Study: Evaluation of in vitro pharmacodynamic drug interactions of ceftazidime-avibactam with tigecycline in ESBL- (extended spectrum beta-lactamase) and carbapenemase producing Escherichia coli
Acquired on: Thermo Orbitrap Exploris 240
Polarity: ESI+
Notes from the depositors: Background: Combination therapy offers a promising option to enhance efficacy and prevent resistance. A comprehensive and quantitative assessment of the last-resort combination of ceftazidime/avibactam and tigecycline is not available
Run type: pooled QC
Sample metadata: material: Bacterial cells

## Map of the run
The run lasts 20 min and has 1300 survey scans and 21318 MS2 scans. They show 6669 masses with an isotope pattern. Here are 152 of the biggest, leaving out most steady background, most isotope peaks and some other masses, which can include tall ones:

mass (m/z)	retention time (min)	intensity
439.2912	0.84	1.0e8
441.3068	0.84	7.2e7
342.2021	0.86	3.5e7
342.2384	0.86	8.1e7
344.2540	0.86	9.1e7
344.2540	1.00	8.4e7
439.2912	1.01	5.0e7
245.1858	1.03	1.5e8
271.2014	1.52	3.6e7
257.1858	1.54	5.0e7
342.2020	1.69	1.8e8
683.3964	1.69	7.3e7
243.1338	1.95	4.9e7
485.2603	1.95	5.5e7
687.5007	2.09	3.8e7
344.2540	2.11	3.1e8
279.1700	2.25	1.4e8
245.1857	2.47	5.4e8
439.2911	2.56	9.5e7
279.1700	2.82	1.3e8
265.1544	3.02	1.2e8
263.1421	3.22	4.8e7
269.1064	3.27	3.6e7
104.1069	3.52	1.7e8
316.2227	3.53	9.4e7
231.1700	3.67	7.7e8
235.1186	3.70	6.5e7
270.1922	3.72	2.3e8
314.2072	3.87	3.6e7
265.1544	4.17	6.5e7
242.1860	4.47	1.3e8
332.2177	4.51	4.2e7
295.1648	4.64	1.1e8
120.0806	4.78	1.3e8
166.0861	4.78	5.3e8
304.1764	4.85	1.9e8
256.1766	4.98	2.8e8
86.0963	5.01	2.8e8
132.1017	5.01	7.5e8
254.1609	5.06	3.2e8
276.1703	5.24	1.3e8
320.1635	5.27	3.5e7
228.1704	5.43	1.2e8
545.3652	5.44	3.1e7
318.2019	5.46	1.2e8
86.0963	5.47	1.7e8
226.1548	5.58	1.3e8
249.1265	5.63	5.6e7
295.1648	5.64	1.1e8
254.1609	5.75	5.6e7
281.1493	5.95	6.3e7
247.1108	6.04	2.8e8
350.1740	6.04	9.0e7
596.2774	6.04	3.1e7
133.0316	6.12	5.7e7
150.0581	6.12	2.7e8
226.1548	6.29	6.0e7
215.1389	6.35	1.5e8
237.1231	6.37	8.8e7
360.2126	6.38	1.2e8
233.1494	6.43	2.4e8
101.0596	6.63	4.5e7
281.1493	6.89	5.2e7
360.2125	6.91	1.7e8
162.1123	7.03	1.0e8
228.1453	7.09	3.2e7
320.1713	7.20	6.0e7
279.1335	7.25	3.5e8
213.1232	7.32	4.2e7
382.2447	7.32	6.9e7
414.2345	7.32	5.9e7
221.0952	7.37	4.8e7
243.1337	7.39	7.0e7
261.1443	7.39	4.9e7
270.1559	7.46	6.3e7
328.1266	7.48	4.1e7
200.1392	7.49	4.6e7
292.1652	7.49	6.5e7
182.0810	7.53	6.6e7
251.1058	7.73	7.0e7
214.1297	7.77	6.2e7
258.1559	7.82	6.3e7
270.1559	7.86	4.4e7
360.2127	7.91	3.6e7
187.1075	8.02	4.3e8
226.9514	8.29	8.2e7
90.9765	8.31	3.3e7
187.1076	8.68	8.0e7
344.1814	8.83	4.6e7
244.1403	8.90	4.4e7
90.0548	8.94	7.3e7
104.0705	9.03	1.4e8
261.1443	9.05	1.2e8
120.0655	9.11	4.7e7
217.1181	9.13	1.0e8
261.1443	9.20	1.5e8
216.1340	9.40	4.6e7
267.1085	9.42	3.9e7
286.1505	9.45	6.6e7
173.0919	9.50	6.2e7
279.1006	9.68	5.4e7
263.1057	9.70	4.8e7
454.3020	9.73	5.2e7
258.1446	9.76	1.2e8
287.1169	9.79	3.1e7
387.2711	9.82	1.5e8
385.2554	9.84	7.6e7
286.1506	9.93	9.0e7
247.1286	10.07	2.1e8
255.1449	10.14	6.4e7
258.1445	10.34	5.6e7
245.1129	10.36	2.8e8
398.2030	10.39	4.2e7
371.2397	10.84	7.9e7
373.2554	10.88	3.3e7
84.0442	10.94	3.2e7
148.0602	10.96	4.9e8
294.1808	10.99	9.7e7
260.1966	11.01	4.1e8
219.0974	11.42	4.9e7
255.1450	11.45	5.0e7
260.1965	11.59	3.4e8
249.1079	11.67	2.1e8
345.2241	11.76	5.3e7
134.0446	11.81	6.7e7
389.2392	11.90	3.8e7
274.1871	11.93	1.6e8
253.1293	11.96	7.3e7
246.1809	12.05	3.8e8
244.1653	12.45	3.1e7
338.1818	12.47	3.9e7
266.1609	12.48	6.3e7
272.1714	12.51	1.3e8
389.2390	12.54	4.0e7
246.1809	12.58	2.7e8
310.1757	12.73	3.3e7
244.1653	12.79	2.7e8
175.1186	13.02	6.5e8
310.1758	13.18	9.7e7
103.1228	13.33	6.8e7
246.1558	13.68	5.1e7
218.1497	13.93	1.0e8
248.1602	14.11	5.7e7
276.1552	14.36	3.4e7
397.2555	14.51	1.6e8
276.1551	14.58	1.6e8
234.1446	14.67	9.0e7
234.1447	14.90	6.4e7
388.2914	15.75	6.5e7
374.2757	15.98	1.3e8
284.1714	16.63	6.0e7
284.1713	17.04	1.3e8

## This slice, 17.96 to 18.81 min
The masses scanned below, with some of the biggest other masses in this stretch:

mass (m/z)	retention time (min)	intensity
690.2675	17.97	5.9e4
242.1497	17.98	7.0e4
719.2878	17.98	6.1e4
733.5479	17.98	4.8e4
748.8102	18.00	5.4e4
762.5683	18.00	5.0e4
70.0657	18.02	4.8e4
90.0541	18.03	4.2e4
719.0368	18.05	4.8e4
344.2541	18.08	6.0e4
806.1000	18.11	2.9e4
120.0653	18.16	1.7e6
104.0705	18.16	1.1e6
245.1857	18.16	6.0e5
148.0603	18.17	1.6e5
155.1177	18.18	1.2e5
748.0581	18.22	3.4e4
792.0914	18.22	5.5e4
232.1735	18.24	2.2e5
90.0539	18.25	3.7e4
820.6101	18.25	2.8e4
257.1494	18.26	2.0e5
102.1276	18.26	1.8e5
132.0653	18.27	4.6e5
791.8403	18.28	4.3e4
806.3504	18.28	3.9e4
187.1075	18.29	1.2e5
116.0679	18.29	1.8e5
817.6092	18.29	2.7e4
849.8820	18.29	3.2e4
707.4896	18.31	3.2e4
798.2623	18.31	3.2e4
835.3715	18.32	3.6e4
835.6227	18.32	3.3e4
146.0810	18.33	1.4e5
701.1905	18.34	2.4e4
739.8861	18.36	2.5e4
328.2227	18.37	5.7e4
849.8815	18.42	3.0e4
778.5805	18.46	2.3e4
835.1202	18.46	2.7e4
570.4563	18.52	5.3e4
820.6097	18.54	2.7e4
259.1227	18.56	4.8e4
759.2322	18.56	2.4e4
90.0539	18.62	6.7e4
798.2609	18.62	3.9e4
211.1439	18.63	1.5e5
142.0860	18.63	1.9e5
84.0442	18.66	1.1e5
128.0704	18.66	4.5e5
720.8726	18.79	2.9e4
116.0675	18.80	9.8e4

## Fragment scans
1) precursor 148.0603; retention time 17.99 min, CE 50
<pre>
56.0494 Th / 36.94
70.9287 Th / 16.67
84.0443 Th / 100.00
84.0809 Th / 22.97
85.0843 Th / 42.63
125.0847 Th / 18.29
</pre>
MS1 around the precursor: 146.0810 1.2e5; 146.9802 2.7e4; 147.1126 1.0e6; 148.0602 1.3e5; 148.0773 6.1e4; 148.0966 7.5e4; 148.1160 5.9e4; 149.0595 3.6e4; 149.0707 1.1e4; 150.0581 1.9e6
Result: [M+H]+ of C5H9NO4, probably glutamic acid, NC(CCC(=O)O)C(=O)O. Likely class: Carboxylic acids and derivatives. The spectrum may be mixed.
Peak formulas, by exact mass:
  84.0443 C4H6NO+ (CH2O2 + H2O lost)
  56.0494 C3H6N+ (C2H4O4 lost)
Ranked candidates for C5H9NO4 [M+H]+:
  0.87 glutamic acid, NC(CCC(=O)O)C(=O)O
  0.13 other

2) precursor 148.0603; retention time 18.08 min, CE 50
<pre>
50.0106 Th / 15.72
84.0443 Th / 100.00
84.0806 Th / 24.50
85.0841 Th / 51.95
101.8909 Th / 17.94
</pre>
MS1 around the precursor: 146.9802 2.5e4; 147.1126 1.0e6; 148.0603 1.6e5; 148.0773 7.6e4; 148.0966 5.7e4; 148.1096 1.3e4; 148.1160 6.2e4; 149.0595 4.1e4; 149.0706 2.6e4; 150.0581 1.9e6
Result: Ion C5H10NO4+, likely [M+H]+ of C5H9NO4; structure open. The spectrum may be mixed.

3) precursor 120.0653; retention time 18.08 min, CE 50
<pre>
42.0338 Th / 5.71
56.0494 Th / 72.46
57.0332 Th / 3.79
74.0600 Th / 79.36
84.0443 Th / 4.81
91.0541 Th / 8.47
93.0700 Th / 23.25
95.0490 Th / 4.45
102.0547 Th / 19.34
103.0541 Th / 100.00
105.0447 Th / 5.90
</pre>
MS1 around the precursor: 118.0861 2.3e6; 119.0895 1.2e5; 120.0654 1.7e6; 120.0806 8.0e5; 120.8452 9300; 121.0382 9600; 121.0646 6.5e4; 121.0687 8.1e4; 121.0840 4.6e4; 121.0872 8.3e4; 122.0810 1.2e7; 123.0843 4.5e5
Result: Ion formula C4H10NO3+; adduct and structure open. Likely class: Carboxylic acids and derivatives.
Peak formulas, by exact mass:
  102.0547 C4H8NO2+ (H2O lost)
  84.0443 C4H6NO+ (2 H2O lost)
  74.0600 C3H8NO+ (CH2O2 lost)
  56.0494 C3H6N+ (CH2O2 + H2O lost)
  42.0338 C2H4N+ (C2H6O3 lost)

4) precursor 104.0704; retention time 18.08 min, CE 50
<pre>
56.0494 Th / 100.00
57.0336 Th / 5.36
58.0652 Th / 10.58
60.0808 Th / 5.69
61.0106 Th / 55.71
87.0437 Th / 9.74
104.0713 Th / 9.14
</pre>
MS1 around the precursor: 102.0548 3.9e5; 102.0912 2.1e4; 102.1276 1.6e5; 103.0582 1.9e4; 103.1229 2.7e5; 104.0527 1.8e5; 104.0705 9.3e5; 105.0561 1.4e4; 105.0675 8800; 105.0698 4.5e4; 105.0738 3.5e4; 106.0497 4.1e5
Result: Ion C4H10NO2+, likely [M+H]+ of C4H9NO2; structure open.
Peak formulas, by exact mass:
  104.0713 C4H10NO2+ (precursor)
  87.0437 C4H7O2+ (NH3 lost)
  60.0808 C3H10N+ (CO2 lost)
  58.0652 C3H8N+ (CH2O2 lost)
  57.0336 C3H5O+ (CH5NO lost)
  56.0494 C3H6N+ (CH4O2 lost)
Ranked candidates for C4H9NO2 [M+H]+:
  0.11 (3-aminooxetan-3-yl)methanol, NC1(CO)COC1
  0.89 other

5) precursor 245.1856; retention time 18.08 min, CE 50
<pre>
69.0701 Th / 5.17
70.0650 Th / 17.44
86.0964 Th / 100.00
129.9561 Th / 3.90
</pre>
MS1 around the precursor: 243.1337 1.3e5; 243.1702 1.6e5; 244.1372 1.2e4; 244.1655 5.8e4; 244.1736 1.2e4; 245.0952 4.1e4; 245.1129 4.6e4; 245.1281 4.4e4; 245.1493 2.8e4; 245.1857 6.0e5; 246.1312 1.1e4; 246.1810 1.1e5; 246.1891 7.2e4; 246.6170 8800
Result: Tentatively H-Leu-Ile-OH, CCC(C)C(NC(=O)C(N)CC(C)C)C(=O)O or a related isomer (C12H24N2O3, [M+H]+). Likely class: Carboxylic acids and derivatives.
Peak formulas, by exact mass:
  86.0964 C5H12N+ (C7H13NO3 lost)
  70.0650 C4H8N+ (C8H17NO3 lost)
  69.0701 C5H9+ (C7H16N2O3 lost)

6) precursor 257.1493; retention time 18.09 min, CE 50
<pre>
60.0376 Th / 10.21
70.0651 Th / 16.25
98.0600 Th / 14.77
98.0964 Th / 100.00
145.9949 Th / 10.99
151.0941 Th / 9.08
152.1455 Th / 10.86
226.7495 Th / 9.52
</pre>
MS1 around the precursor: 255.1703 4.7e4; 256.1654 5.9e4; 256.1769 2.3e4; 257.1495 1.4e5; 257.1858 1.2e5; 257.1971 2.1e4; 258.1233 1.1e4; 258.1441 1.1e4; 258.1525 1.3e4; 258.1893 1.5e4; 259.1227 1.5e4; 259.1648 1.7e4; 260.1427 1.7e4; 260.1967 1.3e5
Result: Ion C12H21N2O4+, likely [M+H]+ of C12H20N2O4; structure open. Likely class: Carboxylic acids and derivatives.
Peak formulas, by exact mass:
  98.0964 C6H12N+ (C6H9NO4 lost)
  98.0600 C5H8NO+ (C7H13NO3 lost)
  70.0651 C4H8N+ (C8H13NO4 lost)
Ranked candidates for C12H20N2O4 [M+H]+:
  0.10 CCC(C)C(NC(=O)CN1CCCC1=O)C(=O)O
  0.06 CC(C)CC(NC(=O)C1CCCN1C=O)C(=O)O (in silico)
  0.05 CCC(C)C(NC(=O)C1CCCN1C=O)C(=O)O (in silico)
  0.03 CC(C)CC(NC(=O)CN1CCCC1=O)C(=O)O
  0.76 other

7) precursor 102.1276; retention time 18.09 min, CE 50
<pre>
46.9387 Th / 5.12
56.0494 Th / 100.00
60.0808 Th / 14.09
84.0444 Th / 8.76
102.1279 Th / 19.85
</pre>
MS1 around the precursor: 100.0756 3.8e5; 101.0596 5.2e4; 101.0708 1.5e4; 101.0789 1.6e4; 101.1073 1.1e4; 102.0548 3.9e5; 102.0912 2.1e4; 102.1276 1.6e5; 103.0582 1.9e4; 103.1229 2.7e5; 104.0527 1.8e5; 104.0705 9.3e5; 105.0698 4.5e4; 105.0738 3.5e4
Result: Ion C6H16N+, likely [M+H]+ of C6H15N; structure open. The spectrum may be mixed.

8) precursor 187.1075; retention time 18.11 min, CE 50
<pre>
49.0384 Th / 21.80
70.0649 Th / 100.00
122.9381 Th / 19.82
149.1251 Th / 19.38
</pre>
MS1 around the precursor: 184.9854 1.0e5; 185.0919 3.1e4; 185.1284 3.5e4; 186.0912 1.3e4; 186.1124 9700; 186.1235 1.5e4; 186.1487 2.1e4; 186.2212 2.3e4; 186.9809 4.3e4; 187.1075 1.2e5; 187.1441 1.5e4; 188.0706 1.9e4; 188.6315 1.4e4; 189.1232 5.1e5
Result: Ion C8H15N2O3+, likely [M+H]+ of C8H14N2O3; structure open. Likely class: Carboxylic acids and derivatives.
Peak formulas, by exact mass:
  70.0649 C4H8N+ (C4H7NO3 lost)
Ranked candidates for C8H14N2O3 [M+H]+:
  0.35 Alanyl-proline, CC(N)C(=O)N1CCCC1C(=O)O
  0.04 Methyl prolylglycinate, COC(=O)CNC(=O)C1CCCN1
  0.61 other

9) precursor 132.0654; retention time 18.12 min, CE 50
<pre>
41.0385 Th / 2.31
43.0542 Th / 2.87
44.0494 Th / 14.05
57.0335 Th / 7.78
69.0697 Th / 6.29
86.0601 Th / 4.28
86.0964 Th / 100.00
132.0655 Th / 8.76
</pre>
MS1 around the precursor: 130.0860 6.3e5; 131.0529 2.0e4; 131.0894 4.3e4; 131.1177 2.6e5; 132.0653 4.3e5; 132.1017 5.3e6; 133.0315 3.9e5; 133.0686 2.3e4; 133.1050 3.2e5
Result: Ion formula C5H10NO3+; adduct and structure open. Some main peaks are unassigned, so the spectrum may be mixed. The spectrum may be mixed.

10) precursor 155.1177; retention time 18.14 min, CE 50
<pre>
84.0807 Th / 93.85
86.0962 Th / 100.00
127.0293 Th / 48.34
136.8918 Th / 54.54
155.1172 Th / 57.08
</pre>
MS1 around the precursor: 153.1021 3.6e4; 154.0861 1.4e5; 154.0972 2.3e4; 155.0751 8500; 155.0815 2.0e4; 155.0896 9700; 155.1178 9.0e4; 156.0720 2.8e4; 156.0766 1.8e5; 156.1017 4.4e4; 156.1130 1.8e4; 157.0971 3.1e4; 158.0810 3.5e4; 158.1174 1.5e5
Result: Ion C8H15N2O+, likely [M+H]+ of C8H14N2O; structure open.
Peak formulas, by exact mass:
  155.1172 C8H15N2O+ (precursor)
  86.0962 C5H12N+ (C3H3NO lost)
  84.0807 C5H10N+ (C3H5NO lost)

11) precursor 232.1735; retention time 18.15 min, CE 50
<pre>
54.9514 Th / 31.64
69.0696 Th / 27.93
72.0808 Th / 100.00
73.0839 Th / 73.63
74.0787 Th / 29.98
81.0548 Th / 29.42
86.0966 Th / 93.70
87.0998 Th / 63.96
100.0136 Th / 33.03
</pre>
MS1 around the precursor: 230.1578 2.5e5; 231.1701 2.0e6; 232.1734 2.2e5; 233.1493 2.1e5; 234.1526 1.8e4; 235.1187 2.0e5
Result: Ion formula C11H23N2O3+; adduct and structure open. The selected precursor is its M+1 isotope peak.

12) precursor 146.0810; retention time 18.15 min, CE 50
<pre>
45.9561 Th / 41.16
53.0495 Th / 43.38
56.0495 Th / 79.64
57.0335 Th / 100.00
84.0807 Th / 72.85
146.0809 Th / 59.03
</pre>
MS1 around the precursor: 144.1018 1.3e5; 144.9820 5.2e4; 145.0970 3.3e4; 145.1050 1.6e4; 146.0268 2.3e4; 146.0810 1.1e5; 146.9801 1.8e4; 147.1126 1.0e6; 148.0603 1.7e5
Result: Ion C6H12NO3+, likely [M+H]+ of C6H11NO3; structure open.
Peak formulas, by exact mass:
  146.0809 C6H12NO3+ (precursor)
  84.0807 C5H10N+ (CH2O3 lost)
  57.0335 C3H5O+ (C3H7NO2 lost)
  56.0495 C3H6N+ (C3H6O3 lost)

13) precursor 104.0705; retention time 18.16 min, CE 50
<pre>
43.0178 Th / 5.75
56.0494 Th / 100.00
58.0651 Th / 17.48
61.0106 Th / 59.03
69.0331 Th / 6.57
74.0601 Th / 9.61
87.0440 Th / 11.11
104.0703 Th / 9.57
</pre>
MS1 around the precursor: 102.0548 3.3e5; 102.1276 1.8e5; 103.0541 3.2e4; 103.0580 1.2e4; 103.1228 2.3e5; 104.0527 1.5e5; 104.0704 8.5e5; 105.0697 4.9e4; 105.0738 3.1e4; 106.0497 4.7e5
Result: Ion C4H10NO2+, likely [M+H]+ of C4H9NO2; structure open.
Peak formulas, by exact mass:
  104.0703 C4H10NO2+ (precursor)
  87.0440 C4H7O2+ (NH3 lost)
  74.0601 C3H8NO+ (CH2O lost)
  69.0331 C4H5O+ (H2O + NH3 lost)
  58.0651 C3H8N+ (CH2O2 lost)
  56.0494 C3H6N+ (CH4O2 lost)
  43.0178 C2H3O+ (C2H7NO lost)
Ranked candidates for C4H9NO2 [M+H]+:
  0.11 (3-aminooxetan-3-yl)methanol, NC1(CO)COC1
  0.89 other

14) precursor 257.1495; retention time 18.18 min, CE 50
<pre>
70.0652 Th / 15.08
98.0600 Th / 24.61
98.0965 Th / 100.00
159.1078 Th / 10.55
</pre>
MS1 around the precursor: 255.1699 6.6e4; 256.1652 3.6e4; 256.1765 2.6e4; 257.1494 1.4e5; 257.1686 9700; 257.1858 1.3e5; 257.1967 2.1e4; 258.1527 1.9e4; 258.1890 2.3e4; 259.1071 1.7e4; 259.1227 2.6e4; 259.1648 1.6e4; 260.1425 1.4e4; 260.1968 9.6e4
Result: Ion C12H21N2O4+, likely [M+H]+ of C12H20N2O4; structure open. The spectrum may be mixed.
Peak formulas, by exact mass:
  98.0965 C6H12N+ (C6H9NO4 lost)
  98.0600 C5H8NO+ (C7H13NO3 lost)
  70.0652 C4H8N+ (C8H13NO4 lost)
Ranked candidates for C12H20N2O4 [M+H]+:
  0.10 CCC(C)C(NC(=O)CN1CCCC1=O)C(=O)O
  0.06 CC(C)CC(NC(=O)C1CCCN1C=O)C(=O)O (in silico)
  0.05 CCC(C)C(NC(=O)C1CCCN1C=O)C(=O)O (in silico)
  0.03 CC(C)CC(NC(=O)CN1CCCC1=O)C(=O)O
  0.76 other

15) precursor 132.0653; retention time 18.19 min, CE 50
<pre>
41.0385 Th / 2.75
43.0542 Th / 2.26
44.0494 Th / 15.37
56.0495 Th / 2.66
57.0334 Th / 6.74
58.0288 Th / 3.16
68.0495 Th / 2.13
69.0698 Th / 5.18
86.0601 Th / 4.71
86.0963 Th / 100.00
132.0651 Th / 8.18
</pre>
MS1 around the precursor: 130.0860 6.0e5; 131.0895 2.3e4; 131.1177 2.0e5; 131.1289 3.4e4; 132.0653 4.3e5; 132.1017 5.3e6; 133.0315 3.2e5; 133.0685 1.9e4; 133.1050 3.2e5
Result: Ion formula C5H10NO3+; adduct and structure open. Some main peaks are unassigned, so the spectrum may be mixed. The spectrum may be mixed.

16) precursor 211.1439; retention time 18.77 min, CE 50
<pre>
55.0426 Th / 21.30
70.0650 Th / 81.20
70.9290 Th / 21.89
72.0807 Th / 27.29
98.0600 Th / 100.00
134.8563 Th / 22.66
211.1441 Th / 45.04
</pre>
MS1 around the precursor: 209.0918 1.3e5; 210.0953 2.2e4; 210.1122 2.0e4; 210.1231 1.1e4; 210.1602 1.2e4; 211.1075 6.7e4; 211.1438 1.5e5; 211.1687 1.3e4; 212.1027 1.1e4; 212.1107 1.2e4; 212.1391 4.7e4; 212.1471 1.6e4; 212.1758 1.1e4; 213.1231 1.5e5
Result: Ion formula C11H19N2O2+; adduct and structure open. Likely class: Carboxylic acids and derivatives.
Peak formulas, by exact mass:
  211.1441 C11H19N2O2+ (precursor)
  98.0600 C5H8NO+ (C6H11NO lost)
  72.0807 C4H10N+ (C7H9NO2 lost)
  70.0650 C4H8N+ (C7H11NO2 lost)

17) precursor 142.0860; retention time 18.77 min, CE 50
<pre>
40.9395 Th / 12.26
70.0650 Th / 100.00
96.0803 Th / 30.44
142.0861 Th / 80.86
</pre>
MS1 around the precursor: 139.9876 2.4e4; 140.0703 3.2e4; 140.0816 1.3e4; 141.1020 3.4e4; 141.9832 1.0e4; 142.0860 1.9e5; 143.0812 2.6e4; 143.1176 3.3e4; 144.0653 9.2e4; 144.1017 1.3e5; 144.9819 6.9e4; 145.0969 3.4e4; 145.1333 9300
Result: Ion formula C7H12NO2+; adduct and structure open.
Peak formulas, by exact mass:
  142.0861 C7H12NO2+ (precursor)
  96.0803 C6H10N+ (CH2O2 lost)
  70.0650 C4H8N+ (C3H4O2 lost)

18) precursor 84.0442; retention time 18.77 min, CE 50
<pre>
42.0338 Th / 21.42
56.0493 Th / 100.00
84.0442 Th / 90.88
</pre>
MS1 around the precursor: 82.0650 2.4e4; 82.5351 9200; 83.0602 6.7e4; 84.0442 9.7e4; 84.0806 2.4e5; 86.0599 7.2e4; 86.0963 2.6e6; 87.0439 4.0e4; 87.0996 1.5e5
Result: Ion formula C4H6NO+; adduct and structure open. Possibly formed in the source.
Peak formulas, by exact mass:
  84.0442 C4H6NO+ (precursor)
  56.0493 C3H6N+ (CO lost)
  42.0338 C2H4N+ (C2H2O lost)

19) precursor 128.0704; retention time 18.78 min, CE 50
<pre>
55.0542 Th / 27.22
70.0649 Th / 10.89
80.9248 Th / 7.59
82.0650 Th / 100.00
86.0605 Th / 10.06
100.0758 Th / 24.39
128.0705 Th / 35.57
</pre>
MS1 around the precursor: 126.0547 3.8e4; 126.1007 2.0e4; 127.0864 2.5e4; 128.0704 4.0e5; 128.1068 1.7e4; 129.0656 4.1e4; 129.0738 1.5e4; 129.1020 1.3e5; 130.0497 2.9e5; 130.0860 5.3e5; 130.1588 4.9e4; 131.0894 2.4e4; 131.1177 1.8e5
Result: Ion formula C6H10NO2+; adduct and structure open.
Peak formulas, by exact mass:
  128.0705 C6H10NO2+ (precursor)
  100.0758 C5H10NO+ (CO lost)
  86.0605 C4H8NO+ (C2H2O lost)
  82.0650 C5H8N+ (CH2O2 lost)
  70.0649 C4H8N+ (C2H2O2 lost)
  55.0542 C4H7+ (C2H3NO2 lost)

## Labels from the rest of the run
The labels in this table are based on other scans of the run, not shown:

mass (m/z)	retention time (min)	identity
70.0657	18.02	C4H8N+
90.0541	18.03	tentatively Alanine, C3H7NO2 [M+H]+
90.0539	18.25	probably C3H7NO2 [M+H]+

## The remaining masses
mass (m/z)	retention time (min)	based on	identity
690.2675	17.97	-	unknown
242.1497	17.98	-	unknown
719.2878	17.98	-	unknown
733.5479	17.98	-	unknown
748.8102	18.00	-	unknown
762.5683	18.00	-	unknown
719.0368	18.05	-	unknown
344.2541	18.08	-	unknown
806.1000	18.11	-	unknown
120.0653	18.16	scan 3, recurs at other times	C4H10NO3+ (perhaps background, or a peak's tail)
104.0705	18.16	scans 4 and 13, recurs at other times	probably C4H9NO2 [M+H]+ (perhaps background, or a peak's tail)
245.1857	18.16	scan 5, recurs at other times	tentatively H-Leu-Ile-OH or an isomer, C12H24N2O3 [M+H]+ (perhaps background, or a peak's tail)
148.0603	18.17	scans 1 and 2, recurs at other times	likely glutamic acid, C5H9NO4 [M+H]+ (the spectrum may be mixed) (perhaps background, or a peak's tail)
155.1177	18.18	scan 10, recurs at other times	probably C8H14N2O [M+H]+ (perhaps background, or a peak's tail)
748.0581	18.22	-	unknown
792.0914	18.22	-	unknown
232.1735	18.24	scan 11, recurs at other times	perhaps an isotope peak of C11H23N2O3+ (perhaps background, or a peak's tail)
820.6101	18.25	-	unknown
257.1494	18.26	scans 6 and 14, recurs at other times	probably C12H20N2O4 [M+H]+ (perhaps background, or a peak's tail)
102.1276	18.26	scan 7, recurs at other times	probably C6H15N [M+H]+ (the spectrum may be mixed) (perhaps background, or a peak's tail)
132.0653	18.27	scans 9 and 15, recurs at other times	probably C5H10NO3+ (the spectrum may be mixed) (perhaps background, or a peak's tail)
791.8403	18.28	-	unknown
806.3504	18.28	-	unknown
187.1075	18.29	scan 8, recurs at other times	probably C8H14N2O3 [M+H]+ (perhaps background, or a peak's tail)
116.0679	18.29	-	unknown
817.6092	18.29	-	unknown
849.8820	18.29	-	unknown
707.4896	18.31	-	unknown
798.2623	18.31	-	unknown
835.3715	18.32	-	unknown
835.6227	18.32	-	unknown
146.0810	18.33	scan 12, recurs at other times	probably C6H11NO3 [M+H]+ (perhaps background, or a peak's tail)
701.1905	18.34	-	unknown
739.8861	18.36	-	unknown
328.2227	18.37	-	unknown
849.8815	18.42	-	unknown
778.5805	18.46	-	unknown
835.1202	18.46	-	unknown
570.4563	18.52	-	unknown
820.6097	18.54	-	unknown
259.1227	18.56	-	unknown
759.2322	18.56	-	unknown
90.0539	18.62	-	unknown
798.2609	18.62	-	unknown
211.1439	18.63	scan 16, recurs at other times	C11H19N2O2+ (perhaps background, or a peak's tail)
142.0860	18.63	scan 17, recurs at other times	C7H12NO2+ (perhaps background, or a peak's tail)
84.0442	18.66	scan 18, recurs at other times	C4H6NO+ (perhaps background, or a peak's tail)
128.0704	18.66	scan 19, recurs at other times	C6H10NO2+ (perhaps background, or a peak's tail)
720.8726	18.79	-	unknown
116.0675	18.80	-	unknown